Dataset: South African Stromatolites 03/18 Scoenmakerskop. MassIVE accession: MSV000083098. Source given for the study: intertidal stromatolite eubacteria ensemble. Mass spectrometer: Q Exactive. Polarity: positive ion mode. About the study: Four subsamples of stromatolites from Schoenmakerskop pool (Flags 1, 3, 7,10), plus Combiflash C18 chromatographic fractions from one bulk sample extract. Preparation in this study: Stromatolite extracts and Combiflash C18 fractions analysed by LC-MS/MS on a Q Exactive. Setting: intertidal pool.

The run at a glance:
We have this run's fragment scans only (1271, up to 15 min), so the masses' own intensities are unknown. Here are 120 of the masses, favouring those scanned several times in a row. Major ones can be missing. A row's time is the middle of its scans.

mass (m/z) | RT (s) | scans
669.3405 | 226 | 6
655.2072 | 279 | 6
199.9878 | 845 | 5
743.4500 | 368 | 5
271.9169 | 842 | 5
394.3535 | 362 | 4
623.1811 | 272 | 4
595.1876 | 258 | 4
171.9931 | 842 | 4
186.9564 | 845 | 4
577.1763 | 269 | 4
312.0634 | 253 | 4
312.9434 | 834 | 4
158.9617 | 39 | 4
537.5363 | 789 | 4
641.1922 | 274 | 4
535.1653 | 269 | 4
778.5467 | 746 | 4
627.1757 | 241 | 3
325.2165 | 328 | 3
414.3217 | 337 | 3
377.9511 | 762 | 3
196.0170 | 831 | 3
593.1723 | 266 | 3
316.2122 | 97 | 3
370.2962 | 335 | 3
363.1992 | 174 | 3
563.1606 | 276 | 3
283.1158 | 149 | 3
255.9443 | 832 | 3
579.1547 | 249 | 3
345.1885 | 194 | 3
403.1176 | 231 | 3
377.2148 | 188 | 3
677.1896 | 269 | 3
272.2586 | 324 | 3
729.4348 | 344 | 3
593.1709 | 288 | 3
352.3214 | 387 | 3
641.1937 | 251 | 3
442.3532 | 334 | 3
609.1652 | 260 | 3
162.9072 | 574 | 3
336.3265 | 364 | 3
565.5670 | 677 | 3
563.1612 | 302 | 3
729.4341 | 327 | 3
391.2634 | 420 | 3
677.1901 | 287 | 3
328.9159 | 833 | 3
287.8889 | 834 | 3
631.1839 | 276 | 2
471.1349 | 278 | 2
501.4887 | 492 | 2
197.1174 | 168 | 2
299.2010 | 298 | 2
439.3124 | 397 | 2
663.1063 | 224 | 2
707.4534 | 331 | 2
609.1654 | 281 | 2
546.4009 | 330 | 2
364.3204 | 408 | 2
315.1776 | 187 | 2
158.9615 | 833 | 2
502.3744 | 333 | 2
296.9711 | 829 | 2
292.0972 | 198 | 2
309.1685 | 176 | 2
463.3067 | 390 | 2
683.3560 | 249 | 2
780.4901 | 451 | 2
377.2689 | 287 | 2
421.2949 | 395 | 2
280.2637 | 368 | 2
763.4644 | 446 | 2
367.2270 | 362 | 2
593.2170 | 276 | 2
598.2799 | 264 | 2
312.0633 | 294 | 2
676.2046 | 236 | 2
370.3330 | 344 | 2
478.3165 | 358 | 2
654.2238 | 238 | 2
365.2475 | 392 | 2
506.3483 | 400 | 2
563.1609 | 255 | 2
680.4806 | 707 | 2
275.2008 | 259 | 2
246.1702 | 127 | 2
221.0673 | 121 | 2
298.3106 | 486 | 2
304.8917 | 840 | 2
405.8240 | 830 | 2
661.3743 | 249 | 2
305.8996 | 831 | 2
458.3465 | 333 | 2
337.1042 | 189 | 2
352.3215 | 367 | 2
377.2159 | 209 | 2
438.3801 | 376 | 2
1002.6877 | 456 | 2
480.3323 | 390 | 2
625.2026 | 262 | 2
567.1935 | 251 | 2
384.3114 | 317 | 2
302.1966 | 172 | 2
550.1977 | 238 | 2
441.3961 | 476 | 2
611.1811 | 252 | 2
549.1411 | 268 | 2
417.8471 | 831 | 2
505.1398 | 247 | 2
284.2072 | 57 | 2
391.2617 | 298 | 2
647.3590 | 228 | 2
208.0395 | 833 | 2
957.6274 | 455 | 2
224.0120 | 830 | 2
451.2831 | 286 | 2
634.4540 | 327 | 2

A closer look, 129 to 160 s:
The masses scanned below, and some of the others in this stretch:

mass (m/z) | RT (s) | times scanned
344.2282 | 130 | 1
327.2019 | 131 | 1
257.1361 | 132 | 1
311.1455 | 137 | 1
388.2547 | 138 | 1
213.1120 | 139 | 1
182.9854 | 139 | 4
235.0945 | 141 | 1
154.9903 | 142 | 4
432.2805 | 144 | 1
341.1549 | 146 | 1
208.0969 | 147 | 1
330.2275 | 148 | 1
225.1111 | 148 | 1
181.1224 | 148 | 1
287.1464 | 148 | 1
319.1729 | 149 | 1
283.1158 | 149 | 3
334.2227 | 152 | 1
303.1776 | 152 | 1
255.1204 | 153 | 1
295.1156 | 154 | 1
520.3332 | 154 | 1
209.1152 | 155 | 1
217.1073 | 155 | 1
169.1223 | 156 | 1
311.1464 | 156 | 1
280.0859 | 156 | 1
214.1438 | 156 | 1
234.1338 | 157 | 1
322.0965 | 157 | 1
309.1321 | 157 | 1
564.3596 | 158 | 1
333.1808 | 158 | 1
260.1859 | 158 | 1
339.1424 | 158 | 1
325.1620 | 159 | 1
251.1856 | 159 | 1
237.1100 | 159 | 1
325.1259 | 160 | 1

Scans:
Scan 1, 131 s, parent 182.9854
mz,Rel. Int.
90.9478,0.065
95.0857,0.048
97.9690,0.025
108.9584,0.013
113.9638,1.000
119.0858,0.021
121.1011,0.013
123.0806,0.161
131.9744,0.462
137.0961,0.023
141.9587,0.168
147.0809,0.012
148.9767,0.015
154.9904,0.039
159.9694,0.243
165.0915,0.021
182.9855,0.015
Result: Likely inorganic or metal-containing ion. A better scan would help confirm this. Confidence 0.78.

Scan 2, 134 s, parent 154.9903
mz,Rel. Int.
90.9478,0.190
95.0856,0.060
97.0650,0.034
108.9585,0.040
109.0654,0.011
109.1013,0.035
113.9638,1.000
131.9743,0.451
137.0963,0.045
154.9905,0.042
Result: Probably not a sample metabolite as such: iron adduct ion, FeC4H7N2O+. Confidence 0.92.

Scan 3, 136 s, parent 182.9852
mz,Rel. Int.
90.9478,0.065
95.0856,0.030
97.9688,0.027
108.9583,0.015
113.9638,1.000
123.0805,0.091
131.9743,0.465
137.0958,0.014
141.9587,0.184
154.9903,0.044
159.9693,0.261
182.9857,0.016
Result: Likely inorganic or metal-containing ion. Confidence 0.80.

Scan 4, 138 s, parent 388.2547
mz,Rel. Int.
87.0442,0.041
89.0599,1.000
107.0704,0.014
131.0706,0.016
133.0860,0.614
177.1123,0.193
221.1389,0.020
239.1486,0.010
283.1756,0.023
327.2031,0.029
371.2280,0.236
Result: Likely Octaethylene glycol, OCCOCCOCCOCCOCCOCCOCCOCCO (C16H34O9, [M+NH4]+). Confidence 0.77. Likely class: Organooxygen compounds.
Peak assignments:
  87.0442: C4H7O2+
  89.0599: C4H9O2+ (piece *CCOCCO)
  133.0860: C6H13O3+ (piece *CCOCCOCCO)
  177.1123: C8H17O4+ (piece *CCOCCOCCOCCO)
  371.2280: C16H35O9+ (NH3 lost)
Structure candidates for C16H34O9 [M+NH4]+, most likely first:
  Octaethylene glycol, OCCOCCOCCOCCOCCOCCOCCOCCO: 0.77
  none of these: 0.23

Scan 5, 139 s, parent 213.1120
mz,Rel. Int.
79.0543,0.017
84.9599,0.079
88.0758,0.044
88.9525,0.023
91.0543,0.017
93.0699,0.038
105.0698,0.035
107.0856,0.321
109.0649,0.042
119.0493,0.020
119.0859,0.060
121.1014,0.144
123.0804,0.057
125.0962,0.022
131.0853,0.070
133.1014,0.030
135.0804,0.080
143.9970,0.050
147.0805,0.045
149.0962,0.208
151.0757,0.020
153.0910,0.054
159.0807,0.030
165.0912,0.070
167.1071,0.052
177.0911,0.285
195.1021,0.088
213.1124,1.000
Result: Composition C11H17O4+; not identified further. Confidence 1.00.
Peak assignments:
  79.0543: C6H7+
  91.0543: C7H7+
  93.0699: C7H9+
  105.0698: C8H9+
  107.0856: C8H11+
  109.0649: C7H9O+
  119.0493: C8H7O+
  119.0859: C9H11+ (C2H6O4 lost)
  121.1014: C9H13+ (C2H4O4 lost)
  123.0804: C8H11O+ (C3H6O3 lost)
  125.0962: C8H13O+ (C3H4O3 lost)
  131.0853: C10H11+
  133.1014: C10H13+ (CH4O4 lost)
  135.0804: C9H11O+ (C2H6O3 lost)
  147.0805: C10H11O+
  149.0962: C10H13O+ (CH2O2 + H2O lost)
  151.0757: C9H11O2+ (C2H6O2 lost)
  153.0910: C9H13O2+ (C2H4O2 lost)
  159.0807: C11H11O+ (3 H2O lost)
  165.0912: C10H13O2+ (CH4O2 lost)
  167.1071: C10H15O2+ (CH2O2 lost)
  177.0911: C11H13O2+ (2 H2O lost)
  195.1021: C11H15O3+ (H2O lost)
  213.1124: precursor

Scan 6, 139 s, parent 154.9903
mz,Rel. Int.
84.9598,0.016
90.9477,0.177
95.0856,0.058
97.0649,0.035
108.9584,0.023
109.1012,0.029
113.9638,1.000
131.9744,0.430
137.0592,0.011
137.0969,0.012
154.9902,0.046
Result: Probably not a sample metabolite as such: iron adduct ion, FeC4H7N2O+. Confidence 0.92.

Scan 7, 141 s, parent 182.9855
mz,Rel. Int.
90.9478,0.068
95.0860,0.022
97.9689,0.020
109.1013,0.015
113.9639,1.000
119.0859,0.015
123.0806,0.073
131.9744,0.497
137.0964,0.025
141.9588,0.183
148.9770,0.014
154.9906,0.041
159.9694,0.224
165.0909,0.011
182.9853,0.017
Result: Likely inorganic or metal-containing ion. Confidence 0.80.

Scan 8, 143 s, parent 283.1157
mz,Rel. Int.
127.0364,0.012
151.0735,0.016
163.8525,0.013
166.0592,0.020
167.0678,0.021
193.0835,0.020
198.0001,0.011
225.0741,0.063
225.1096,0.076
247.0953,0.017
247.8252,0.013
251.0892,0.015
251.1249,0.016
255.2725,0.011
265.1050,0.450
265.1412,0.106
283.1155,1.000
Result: C12H20NaO6+; most likely C12H20O6 as [M+Na]+. No structure assigned. Confidence 0.95.
Peak assignments:
  167.0678: C7H12NaO3+
  193.0835: C9H14NaO3+ (C3H6O3 lost)
  225.0741: C9H14NaO5+ (C3H6O lost)
  225.1096: C10H18NaO4+ (C2H2O2 lost)
  265.1050: C12H18NaO5+ (H2O lost)
  283.1155: precursor

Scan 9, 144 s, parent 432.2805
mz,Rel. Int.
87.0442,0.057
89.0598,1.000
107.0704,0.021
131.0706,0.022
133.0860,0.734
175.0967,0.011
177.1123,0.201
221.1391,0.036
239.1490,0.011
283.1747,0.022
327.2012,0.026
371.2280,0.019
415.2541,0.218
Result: Likely Nonaethylene glycol, OCCOCCOCCOCCOCCOCCOCCOCCOCCO (C18H38O10, [M+NH4]+). Confidence 0.75. Likely class: Organooxygen compounds.
Peak assignments:
  87.0442: C4H7O2+
  89.0598: C4H9O2+ (piece *CCOCCO)
  133.0860: C6H13O3+ (piece *CCOCCOCCO)
  177.1123: C8H17O4+ (piece *CCOCCOCCOCCO)
  415.2541: C18H39O10+ (NH3 lost)
Structure candidates for C18H38O10 [M+NH4]+, most likely first:
  Nonaethylene glycol, OCCOCCOCCOCCOCCOCCOCCOCCOCCO: 0.75
  none of these: 0.25

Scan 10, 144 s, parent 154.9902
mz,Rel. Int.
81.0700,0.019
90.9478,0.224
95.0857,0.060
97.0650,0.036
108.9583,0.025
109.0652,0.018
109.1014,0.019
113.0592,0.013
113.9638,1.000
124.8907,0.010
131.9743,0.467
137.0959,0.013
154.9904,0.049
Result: Probably not a sample metabolite as such: iron adduct ion, FeC4H7N2O+. Confidence 0.92.

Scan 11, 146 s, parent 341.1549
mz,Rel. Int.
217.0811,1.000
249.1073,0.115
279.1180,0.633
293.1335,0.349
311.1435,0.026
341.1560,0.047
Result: Tentative composition C11H22N6NaO5+. Confidence 0.60.
Peak assignments:
  217.0811: C6H11N5O4+•
  249.1073: C8H14N6NaO2+ (C3H8O3 lost)
  279.1180: C9H16N6NaO3+ (C2H6O2 lost)
  293.1335: C10H18N6NaO3+ (CH4O2 lost)
  341.1560: precursor
Structure candidates for C11H22N6O5 [M+Na]+, most likely first:
  COCNc1nc(N(CO)COC)nc(N(CO)COC)n1: 0.35
  none of these: 0.65

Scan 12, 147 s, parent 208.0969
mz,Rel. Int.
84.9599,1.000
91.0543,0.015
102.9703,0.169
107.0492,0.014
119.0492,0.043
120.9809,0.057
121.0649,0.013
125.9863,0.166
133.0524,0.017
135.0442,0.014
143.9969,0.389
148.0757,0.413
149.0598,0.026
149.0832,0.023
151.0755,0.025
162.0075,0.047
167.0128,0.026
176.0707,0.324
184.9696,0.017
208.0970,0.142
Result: Probably not a sample metabolite as such: calcium adduct ion, CaC5H18N3O3+. Confidence 0.67.

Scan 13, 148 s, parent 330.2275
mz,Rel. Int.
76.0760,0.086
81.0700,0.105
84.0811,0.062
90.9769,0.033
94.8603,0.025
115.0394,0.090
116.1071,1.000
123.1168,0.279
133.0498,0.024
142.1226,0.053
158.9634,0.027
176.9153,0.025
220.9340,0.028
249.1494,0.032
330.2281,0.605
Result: C17H32NO5+; most likely C17H31NO5 as [M+H]+. No structure assigned. Confidence 0.96. Likely class: Fatty Acyls.
Peak assignments:
  76.0760: C3H10NO+
  81.0700: C6H9+
  84.0811: C5H10N+
  115.0394: C5H7O3+
  116.1071: C6H14NO+
  123.1168: C9H15+
  142.1226: C8H16NO+
  330.2281: precursor
Structure candidates for C17H31NO5 [M+H]+, most likely first:
  COCCN1C(C)(C)CC(OC(=O)CCCC(=O)O)CC1(C)C (in silico): 0.09
  COCCN1C(C)(C)CC(OC(=O)CCC(=O)OC)CC1(C)C (in silico): 0.06
  none of these: 0.85

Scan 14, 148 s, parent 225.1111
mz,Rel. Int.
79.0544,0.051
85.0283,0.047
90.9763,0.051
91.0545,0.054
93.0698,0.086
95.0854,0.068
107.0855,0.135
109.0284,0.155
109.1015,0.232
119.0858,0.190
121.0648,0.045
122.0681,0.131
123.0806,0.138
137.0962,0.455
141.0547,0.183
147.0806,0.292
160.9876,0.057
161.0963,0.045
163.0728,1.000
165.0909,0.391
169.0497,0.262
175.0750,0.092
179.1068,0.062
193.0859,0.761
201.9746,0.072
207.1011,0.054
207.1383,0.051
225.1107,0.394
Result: Tentative composition C10H18NaO4+. The call may need more than this one scan. Confidence 0.54.
Peak assignments:
  79.0544: C6H7+
  85.0283: C4H5O2+
  91.0545: C7H7+
  93.0698: C7H9+
  95.0854: C7H11+
  107.0855: C8H11+
  109.0284: C6H5O2+
  109.1015: C8H13+
  119.0858: C9H11+
  121.0648: C8H9O+
  123.0806: C8H11O+
  137.0962: C9H13O+
  141.0547: C7H9O3+
  147.0806: C10H11O+
  163.0728: C8H12NaO2+ (C2H6O2 lost)
  165.0909: C10H13O2+
  225.1107: precursor

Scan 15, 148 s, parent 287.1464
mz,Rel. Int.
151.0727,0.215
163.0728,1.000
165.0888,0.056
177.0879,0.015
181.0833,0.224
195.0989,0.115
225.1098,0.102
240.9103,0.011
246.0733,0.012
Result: No confident match or formula.

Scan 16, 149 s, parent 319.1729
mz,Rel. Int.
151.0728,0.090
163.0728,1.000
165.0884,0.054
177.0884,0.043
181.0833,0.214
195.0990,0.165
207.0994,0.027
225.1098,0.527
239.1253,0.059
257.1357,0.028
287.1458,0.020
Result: [M+H]+ of C11H22N6O5; a weak lead is COCN(CO)c1nc(NCO)nc(N(COC)COC)n1 or something close to it. Confidence 0.52.
Peak assignments:
  163.0728: C6H7N6+
  165.0884: C6H9N6+
  225.1098: C8H13N6O2+
  239.1253: C9H15N6O2+
Structure candidates for C11H22N6O5 [M+H]+, most likely first:
  COCN(CO)c1nc(NCO)nc(N(COC)COC)n1: 0.30
  COCNc1nc(N(CO)COC)nc(N(CO)COC)n1: 0.24
  none of these: 0.46

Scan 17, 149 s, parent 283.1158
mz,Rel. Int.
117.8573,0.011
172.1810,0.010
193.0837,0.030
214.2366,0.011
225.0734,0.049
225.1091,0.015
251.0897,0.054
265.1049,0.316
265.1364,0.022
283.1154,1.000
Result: C12H20NaO6+; most likely C12H20O6 as [M+Na]+. No structure assigned. Confidence 0.88.
Peak assignments:
  193.0837: C9H14NaO3+ (C3H6O3 lost)
  225.0734: C9H14NaO5+ (C3H6O lost)
  225.1091: C10H18NaO4+ (C2H2O2 lost)
  251.0897: C11H16NaO5+ (CH4O lost)
  265.1049: C12H18NaO5+ (H2O lost)
  283.1154: precursor

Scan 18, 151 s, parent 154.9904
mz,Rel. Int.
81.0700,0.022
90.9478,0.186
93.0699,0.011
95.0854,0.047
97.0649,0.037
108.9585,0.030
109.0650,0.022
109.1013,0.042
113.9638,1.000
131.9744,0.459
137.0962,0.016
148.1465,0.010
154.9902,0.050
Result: Probably not a sample metabolite as such: iron adduct ion, FeC4H7N2O+. Confidence 0.92.

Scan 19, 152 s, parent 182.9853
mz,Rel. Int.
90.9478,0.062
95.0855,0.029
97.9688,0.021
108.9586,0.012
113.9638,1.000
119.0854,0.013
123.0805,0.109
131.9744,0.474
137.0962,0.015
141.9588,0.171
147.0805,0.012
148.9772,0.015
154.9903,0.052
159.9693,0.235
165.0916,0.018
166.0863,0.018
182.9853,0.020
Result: Likely inorganic or metal-containing ion. Confidence 0.80.

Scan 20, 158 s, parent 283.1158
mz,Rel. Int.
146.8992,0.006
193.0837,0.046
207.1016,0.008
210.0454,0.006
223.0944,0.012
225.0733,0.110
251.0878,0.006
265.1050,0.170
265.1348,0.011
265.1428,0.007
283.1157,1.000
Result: C12H20NaO6+; most likely C12H20O6 as [M+Na]+. No structure assigned. Confidence 0.88.
Peak assignments:
  193.0837: C9H14NaO3+ (C3H6O3 lost)
  207.1016: C12H15O3+
  223.0944: C10H16NaO4+ (C2H4O2 lost)
  225.0733: C9H14NaO5+ (C3H6O lost)
  265.1050: C12H18NaO5+ (H2O lost)
  283.1157: precursor

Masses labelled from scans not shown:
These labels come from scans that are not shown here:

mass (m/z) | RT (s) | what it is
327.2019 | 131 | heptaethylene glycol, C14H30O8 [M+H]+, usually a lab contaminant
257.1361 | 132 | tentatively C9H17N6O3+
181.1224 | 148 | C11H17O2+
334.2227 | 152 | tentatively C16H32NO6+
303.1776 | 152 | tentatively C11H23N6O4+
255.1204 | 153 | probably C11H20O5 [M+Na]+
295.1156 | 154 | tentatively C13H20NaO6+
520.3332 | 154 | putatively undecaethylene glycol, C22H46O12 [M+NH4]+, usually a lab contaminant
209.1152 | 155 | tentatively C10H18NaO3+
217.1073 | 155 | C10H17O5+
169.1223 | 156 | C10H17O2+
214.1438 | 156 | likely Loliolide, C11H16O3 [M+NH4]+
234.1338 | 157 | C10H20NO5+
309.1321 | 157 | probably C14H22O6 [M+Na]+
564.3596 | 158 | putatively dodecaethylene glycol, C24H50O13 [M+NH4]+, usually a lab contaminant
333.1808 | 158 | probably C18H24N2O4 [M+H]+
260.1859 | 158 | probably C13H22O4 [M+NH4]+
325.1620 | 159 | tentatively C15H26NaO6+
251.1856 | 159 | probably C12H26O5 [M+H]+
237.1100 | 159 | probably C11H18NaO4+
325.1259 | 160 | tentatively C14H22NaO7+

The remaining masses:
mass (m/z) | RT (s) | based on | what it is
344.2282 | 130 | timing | probably [M+NH4]+ of the molecule that gives 327.2019 (heptaethylene glycol), usually a lab contaminant
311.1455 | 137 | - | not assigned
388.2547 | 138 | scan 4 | likely Octaethylene glycol, C16H34O9 [M+NH4]+, usually a lab contaminant
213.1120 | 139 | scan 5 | C11H17O4+
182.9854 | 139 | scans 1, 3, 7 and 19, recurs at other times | probably an inorganic or metal-containing ion (perhaps background, or a peak's tail)
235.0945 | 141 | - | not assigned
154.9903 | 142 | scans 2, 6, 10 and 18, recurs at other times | probably an iron adduct ion (perhaps background, or a peak's tail)
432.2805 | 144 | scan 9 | likely Nonaethylene glycol, C18H38O10 [M+NH4]+, usually a lab contaminant
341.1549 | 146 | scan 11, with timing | probably [M+Na]+ of the molecule that gives 319.1729 (tentatively COCN(CO)c1nc(NCO)nc(N(COC)COC)n1 or an isomer), usually a lab contaminant
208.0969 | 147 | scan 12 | probably a calcium adduct ion
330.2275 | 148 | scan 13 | probably C17H31NO5 [M+H]+
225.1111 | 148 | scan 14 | tentatively C10H18NaO4+
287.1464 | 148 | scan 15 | not assigned
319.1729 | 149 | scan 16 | tentatively COCN(CO)c1nc(NCO)nc(N(COC)COC)n1 or an isomer, C11H22N6O5 [M+H]+, usually a lab contaminant
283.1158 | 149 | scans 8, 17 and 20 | probably C12H20O6 [M+Na]+
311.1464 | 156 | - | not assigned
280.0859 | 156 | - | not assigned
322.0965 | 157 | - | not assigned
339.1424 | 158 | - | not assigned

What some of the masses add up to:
- At 131 s, 2 masses probably come from one molecule, heptaethylene glycol (C14H30O8), usually a lab contaminant: 327.2019 [M+H]+ and 344.2282 [M+NH4]+.
- At 149 s, 2 masses probably come from one molecule, tentatively COCN(CO)c1nc(NCO)nc(N(COC)COC)n1 or an isomer (C11H22N6O5), usually a lab contaminant: 319.1729 [M+H]+ and 341.1549 [M+Na]+.